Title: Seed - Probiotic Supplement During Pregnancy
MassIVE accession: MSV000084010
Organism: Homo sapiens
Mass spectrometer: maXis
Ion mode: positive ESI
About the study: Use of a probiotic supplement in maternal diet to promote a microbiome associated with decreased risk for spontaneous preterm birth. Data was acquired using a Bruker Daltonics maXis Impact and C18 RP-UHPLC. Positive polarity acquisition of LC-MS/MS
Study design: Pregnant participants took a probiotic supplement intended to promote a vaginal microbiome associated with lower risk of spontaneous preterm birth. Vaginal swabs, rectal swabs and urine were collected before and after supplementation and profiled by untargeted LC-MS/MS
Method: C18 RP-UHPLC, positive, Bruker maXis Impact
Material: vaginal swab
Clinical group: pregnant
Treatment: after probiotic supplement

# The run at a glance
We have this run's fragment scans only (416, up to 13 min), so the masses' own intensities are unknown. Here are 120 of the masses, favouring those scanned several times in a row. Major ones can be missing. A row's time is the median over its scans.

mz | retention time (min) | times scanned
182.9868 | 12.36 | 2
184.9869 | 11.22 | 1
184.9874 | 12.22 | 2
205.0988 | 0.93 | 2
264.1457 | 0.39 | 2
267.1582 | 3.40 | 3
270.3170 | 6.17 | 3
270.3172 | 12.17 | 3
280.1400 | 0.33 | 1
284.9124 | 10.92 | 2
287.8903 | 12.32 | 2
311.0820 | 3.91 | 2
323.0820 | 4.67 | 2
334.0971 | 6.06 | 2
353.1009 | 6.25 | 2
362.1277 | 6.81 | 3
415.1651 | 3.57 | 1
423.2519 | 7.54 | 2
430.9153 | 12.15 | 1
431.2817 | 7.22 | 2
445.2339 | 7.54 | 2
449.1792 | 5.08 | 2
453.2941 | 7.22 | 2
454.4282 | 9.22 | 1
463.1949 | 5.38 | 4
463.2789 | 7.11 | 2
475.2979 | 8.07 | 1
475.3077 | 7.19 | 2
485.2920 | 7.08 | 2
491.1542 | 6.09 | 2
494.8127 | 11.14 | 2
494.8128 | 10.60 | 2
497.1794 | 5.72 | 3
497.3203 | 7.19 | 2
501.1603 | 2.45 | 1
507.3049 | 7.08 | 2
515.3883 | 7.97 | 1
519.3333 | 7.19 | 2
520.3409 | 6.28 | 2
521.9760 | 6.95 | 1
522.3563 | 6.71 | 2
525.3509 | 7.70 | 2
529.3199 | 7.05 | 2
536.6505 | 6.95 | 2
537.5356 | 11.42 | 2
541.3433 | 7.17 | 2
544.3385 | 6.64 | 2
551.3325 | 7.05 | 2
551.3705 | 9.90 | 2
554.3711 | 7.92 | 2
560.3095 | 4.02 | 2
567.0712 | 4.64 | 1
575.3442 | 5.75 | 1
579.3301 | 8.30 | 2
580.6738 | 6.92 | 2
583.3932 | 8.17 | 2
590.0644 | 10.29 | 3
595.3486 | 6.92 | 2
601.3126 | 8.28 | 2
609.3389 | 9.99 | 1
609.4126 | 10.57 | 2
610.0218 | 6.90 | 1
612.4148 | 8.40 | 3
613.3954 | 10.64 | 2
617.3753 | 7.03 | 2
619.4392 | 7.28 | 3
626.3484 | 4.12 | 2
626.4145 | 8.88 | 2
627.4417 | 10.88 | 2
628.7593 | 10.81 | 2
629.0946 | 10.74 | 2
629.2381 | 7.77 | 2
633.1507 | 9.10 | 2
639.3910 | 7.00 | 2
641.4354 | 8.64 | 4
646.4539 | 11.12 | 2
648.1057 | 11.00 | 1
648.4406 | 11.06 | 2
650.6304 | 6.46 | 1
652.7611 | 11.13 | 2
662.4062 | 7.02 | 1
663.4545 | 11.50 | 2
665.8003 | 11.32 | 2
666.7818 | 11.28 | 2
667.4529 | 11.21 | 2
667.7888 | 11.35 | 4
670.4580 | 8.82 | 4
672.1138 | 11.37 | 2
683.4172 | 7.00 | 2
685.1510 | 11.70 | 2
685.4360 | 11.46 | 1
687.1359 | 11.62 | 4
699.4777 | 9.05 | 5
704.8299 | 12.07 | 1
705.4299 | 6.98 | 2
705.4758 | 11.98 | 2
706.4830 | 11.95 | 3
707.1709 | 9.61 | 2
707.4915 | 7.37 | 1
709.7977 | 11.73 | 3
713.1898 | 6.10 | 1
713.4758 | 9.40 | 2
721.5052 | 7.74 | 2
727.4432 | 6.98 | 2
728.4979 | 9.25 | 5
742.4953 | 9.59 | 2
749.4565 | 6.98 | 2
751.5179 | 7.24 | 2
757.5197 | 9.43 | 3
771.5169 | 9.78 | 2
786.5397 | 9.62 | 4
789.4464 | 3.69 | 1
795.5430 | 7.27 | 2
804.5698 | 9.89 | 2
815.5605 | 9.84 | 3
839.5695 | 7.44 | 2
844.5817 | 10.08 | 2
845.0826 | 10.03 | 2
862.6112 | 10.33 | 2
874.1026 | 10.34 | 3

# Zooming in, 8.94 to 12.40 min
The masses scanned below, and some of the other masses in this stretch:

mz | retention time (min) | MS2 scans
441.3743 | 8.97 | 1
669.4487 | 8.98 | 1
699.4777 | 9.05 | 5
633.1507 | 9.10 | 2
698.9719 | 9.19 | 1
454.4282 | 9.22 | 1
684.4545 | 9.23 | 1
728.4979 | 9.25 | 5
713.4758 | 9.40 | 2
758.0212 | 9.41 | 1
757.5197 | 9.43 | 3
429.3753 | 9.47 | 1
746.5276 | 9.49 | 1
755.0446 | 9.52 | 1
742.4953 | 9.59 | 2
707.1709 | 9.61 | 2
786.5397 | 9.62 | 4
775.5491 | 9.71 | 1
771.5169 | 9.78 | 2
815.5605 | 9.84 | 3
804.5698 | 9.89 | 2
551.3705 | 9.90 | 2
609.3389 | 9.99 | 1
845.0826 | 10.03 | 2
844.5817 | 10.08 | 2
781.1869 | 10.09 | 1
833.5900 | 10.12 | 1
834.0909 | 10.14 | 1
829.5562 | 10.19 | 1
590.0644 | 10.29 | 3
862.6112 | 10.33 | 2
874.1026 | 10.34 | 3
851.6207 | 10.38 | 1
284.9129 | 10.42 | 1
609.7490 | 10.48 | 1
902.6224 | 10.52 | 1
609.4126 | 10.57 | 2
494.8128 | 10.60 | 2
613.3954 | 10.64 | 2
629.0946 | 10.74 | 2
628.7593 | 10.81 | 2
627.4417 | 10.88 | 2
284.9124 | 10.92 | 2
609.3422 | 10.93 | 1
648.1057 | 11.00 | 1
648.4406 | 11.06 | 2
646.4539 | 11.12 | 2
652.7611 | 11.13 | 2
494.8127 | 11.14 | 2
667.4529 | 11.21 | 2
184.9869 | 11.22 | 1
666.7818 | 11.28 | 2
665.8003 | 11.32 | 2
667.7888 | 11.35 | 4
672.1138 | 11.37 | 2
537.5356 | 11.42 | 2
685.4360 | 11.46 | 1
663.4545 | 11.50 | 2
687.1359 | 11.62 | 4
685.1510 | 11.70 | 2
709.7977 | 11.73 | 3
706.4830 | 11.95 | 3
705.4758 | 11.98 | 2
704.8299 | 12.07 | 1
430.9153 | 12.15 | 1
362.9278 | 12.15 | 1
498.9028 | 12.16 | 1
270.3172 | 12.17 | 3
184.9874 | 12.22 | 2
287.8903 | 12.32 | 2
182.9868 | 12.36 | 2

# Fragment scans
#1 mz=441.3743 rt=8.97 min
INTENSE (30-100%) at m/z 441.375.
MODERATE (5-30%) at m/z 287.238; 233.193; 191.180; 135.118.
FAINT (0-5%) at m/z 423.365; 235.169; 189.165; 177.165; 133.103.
[M+H]+ of C30H48O2, probably 11-oxo-alpha-amyrin, CC1CCC2(C)CCC3(C)C(=CC(=O)C4C5(C)CCC(O)C(C)(C)C5CCC43C)C2C1C. Likely class: Prenol lipids.
Candidates for C30H48O2 [M+H]+, with the chance of each: 11-oxo-alpha-amyrin, CC1CCC2(C)CCC3(C)C(=CC(=O)C4C5(C)CCC(O)C(C)(C)C5CCC43C)C2C1C: 70%; 11-oxo-beta-amyrin, CC1(C)CCC2(C)CCC3(C)C(=CC(=O)C4C5(C)CCC(O)C(C)(C)C5CCC43C)C2C1: 16%; none of these: 14%
Assigned peaks: 133.103 C10H13+; 135.118 C10H15+; 177.165 C13H21+; 189.165 C14H21+; 191.180 C14H23+; 233.193 C16H25O+; 235.169 C15H23O2+; 287.238 C20H31O+ (loss of C10H18O); 423.365 C30H47O+ (loss of H2O); 441.375 C30H49O2+ (precursor)

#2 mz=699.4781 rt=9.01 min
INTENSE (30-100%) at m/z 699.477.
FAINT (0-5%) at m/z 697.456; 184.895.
Best ion formula, uncertain: C38H69NO8P+. What was isolated is the M+1 isotope of that ion.

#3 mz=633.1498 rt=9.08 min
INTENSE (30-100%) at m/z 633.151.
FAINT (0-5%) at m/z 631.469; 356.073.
Reads as siloxane background ion. A better scan would help confirm this.

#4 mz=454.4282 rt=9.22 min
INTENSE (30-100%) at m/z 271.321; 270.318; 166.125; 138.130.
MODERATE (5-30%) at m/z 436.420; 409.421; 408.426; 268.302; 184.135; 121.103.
[M+H]+ of C28H55NO3; a weak lead is 10-(octadecylamino)-10-oxodecanoic acid, CCCCCCCCCCCCCCCCCCNC(=O)CCCCCCCCC(=O)O or something close to it.
Assigned peaks: 121.103 C9H13+; 138.130 C9H16N+; 166.125 C10H16NO+; 184.135 C10H18NO2+; 268.302 C18H38N+ (loss of C10H18O3); 270.318 C18H40N+ (loss of C10H16O3); 436.420 C28H54NO2+ (loss of H2O)

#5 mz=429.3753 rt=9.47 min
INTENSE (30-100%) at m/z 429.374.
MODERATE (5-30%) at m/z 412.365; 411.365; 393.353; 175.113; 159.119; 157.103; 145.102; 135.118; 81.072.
[M+H]+ of C29H48O2; a weak lead is CCC(CCC(C)C1CCC2C3C(=O)C=C4CC(O)CCC4(C)C3CCC12C)C(C)C or something close to it.
Candidates for C29H48O2 [M+H]+, with the chance of each: CCC(CCC(C)C1CCC2C3C(=O)C=C4CC(O)CCC4(C)C3CCC12C)C(C)C: 35%; CCC(CCC(C)C1CCC2C3C(C=O)=C4CC(O)CCC4(C)C3CCC12C)C(C)C: 7%; Stigmastane-3,6-dione, CCC(CCC(C)C1CCC2C3CC(=O)C4CC(=O)CCC4(C)C3CCC12C)C(C)C: 5%; none of these: 53%
Assigned peaks: 81.072 C6H9+; 135.118 C10H15+; 145.102 C11H13+; 157.103 C12H13+; 175.113 C12H15O+; 393.353 C29H45+ (loss of 2 H2O); 411.365 C29H47O+ (loss of H2O); 429.374 C29H49O2+ (precursor)

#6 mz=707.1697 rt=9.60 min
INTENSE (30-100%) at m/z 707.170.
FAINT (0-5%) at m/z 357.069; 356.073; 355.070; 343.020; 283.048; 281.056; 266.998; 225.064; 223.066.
Reads as siloxane background ion. A better scan would help confirm this.

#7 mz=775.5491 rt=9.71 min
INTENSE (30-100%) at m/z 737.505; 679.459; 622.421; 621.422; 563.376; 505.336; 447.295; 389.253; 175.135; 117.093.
No annotation.

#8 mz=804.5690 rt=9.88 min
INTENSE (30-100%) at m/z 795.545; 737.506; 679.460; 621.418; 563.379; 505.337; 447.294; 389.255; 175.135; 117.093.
Low-mass fragments fit 117.093 C6H13O2+.

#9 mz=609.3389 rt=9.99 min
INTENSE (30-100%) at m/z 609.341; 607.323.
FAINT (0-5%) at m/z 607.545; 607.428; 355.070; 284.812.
Best ion formula, uncertain: C34H50NaO8+. A better scan would help confirm this.

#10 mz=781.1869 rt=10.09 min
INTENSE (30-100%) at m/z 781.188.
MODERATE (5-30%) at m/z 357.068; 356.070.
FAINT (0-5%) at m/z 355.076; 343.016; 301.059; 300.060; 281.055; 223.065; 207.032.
Reads as siloxane background ion.

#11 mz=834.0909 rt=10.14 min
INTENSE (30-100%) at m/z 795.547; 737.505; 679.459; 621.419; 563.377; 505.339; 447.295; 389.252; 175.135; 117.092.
Not annotated.

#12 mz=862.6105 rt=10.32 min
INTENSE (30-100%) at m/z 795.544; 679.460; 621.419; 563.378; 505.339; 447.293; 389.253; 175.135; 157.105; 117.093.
Low-mass fragments fit 117.093 C6H13O2+.

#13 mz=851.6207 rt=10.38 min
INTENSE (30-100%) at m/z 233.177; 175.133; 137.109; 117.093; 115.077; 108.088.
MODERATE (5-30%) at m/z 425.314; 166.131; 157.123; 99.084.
Low-mass fragments fit 137.109 C8H13N2+, 117.093 C6H13O2+.

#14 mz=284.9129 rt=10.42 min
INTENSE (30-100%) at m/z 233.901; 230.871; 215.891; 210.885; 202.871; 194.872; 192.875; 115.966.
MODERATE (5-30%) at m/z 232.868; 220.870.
Reads as inorganic or metal-containing ion.

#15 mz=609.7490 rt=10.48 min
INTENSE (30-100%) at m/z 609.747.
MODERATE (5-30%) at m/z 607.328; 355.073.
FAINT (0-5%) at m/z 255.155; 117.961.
Reads as siloxane background ion. A better scan would help confirm this.

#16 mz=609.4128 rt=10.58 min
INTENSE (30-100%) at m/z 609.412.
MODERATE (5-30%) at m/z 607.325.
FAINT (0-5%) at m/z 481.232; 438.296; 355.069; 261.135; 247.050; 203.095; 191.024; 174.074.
Reads as siloxane background ion. A better scan would help confirm this.

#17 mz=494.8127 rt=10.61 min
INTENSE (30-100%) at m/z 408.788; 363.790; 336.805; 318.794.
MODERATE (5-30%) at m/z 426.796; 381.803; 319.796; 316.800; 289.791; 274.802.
Reads as inorganic or metal-containing ion.

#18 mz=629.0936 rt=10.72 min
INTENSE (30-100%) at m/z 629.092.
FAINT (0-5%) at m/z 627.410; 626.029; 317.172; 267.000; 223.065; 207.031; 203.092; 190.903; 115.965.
Reads as siloxane background ion. A better scan would help confirm this.

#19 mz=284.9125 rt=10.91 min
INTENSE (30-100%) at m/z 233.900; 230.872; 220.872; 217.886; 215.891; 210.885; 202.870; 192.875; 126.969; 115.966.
Reads as inorganic or metal-containing ion.

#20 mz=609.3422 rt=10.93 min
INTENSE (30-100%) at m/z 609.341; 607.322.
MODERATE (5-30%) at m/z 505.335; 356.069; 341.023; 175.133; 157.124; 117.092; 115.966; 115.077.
Reads as siloxane background ion. A better scan would help confirm this.

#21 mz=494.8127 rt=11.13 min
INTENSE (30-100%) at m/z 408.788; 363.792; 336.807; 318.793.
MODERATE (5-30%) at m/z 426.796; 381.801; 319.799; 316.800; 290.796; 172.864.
Reads as inorganic or metal-containing ion.

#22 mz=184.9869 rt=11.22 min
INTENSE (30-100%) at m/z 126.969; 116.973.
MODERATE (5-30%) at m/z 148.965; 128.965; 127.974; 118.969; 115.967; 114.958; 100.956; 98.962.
Reads as inorganic or metal-containing ion.

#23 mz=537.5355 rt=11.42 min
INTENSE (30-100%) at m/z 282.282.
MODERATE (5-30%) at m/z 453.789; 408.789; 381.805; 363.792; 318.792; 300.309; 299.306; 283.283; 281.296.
[M+H]+ of C34H68N2O2; a weak lead is N-[2-(hexadecanoylamino)ethyl]hexadecanamide, CCCCCCCCCCCCCCCC(=O)NCCNC(=O)CCCCCCCCCCCCCCC or something close to it. A better scan would help confirm this.
Assigned peaks: 281.296 C18H37N2+; 282.282 C18H36NO+; 299.306 C18H39N2O+

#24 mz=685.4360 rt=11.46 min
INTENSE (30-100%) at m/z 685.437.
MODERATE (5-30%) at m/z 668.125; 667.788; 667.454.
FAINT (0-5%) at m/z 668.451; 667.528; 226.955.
Composition C42H63NaO4P+; not identified further. This ion alone may not settle the call.

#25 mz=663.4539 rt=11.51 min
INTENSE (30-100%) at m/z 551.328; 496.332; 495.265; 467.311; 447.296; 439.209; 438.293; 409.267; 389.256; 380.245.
Composition C42H64O4P+; not identified further. A better scan would help confirm this.

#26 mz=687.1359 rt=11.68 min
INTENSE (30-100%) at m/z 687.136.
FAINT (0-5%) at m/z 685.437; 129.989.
Reads as inorganic or metal-containing ion. A better scan would help confirm this.

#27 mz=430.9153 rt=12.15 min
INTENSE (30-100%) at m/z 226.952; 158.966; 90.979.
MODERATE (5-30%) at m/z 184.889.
Reads as salt cluster ion.

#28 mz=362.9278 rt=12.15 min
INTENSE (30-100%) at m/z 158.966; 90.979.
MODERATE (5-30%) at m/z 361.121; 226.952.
Reads as salt cluster ion.

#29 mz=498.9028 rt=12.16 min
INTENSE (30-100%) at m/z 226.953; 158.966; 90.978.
Reads as salt cluster ion.

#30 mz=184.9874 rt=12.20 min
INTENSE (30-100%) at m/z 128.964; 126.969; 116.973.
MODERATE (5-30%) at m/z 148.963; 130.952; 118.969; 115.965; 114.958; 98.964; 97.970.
Reads as inorganic or metal-containing ion.

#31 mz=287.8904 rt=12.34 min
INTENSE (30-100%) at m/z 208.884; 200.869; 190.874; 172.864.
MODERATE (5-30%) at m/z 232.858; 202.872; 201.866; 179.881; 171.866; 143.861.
Reads as inorganic or metal-containing ion.

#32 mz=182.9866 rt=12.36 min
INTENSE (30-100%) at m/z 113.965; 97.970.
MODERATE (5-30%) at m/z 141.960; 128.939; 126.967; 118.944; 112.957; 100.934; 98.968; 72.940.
Reads as inorganic or metal-containing ion.

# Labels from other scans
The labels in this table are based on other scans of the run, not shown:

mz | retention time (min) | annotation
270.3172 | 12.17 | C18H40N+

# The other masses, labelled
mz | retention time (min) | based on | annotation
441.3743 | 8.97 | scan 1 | likely 11-oxo-alpha-amyrin, C30H48O2 [M+H]+
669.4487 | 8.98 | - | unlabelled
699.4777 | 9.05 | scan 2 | perhaps an isotope peak of C38H69NO8P+
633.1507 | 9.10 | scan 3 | probably a siloxane background ion
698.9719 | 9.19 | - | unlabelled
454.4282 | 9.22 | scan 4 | tentatively 10-(octadecylamino)-10-oxodecanoic acid or an isomer, C28H55NO3 [M+H]+, usually a lab contaminant
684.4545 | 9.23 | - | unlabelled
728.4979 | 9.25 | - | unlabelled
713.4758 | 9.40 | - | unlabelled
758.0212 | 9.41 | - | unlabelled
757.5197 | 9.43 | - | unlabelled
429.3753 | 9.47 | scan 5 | tentatively CCC(CCC(C)C1CCC2C3C(=O)C=C4CC(O)CCC4(C)C3CCC12C)C(C)C or an isomer, C29H48O2 [M+H]+
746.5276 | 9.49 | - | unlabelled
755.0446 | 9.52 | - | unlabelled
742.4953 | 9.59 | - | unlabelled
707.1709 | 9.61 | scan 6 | probably a siloxane background ion
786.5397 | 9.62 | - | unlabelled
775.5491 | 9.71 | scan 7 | unlabelled
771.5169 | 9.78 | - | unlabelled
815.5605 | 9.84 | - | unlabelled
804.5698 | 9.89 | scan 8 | unlabelled
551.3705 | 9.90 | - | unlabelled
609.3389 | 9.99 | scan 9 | tentatively C34H50NaO8+
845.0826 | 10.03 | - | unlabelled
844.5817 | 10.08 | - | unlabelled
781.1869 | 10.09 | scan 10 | probably a siloxane background ion
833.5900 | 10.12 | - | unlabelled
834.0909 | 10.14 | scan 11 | unlabelled
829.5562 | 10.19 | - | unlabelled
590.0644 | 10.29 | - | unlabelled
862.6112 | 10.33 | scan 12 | unlabelled
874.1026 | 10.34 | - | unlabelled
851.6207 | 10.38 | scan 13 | unlabelled
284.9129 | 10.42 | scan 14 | probably an inorganic or metal-containing ion
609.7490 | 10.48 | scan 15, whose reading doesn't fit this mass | unlabelled
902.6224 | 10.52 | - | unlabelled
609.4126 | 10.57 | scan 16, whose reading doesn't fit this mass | unlabelled
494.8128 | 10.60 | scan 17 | probably an inorganic or metal-containing ion
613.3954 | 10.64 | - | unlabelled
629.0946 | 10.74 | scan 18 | probably a siloxane background ion
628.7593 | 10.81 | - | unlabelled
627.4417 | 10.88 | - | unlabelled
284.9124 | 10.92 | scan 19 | probably an inorganic or metal-containing ion
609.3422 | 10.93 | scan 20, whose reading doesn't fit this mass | unlabelled
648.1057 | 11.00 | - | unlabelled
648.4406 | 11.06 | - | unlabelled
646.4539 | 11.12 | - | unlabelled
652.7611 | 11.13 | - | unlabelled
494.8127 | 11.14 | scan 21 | probably an inorganic or metal-containing ion
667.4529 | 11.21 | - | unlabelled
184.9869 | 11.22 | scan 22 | probably an inorganic or metal-containing ion
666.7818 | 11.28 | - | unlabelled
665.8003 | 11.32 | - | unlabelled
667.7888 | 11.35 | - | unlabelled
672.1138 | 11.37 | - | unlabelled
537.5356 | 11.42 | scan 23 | tentatively N-[2-(hexadecanoylamino)ethyl]hexadecanamide or an isomer, C34H68N2O2 [M+H]+, usually a lab contaminant
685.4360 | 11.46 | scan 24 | probably C42H63NaO4P+
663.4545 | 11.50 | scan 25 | probably C42H64O4P+
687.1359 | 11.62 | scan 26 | probably an inorganic or metal-containing ion
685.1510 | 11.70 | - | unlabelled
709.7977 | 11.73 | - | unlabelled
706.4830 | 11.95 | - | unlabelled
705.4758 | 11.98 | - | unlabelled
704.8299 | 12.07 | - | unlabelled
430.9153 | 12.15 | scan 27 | probably a salt cluster ion
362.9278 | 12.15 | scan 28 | probably a salt cluster ion
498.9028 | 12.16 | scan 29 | probably a salt cluster ion
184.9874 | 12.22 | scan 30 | probably an inorganic or metal-containing ion
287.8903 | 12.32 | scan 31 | probably an inorganic or metal-containing ion
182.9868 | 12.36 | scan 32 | probably an inorganic or metal-containing ion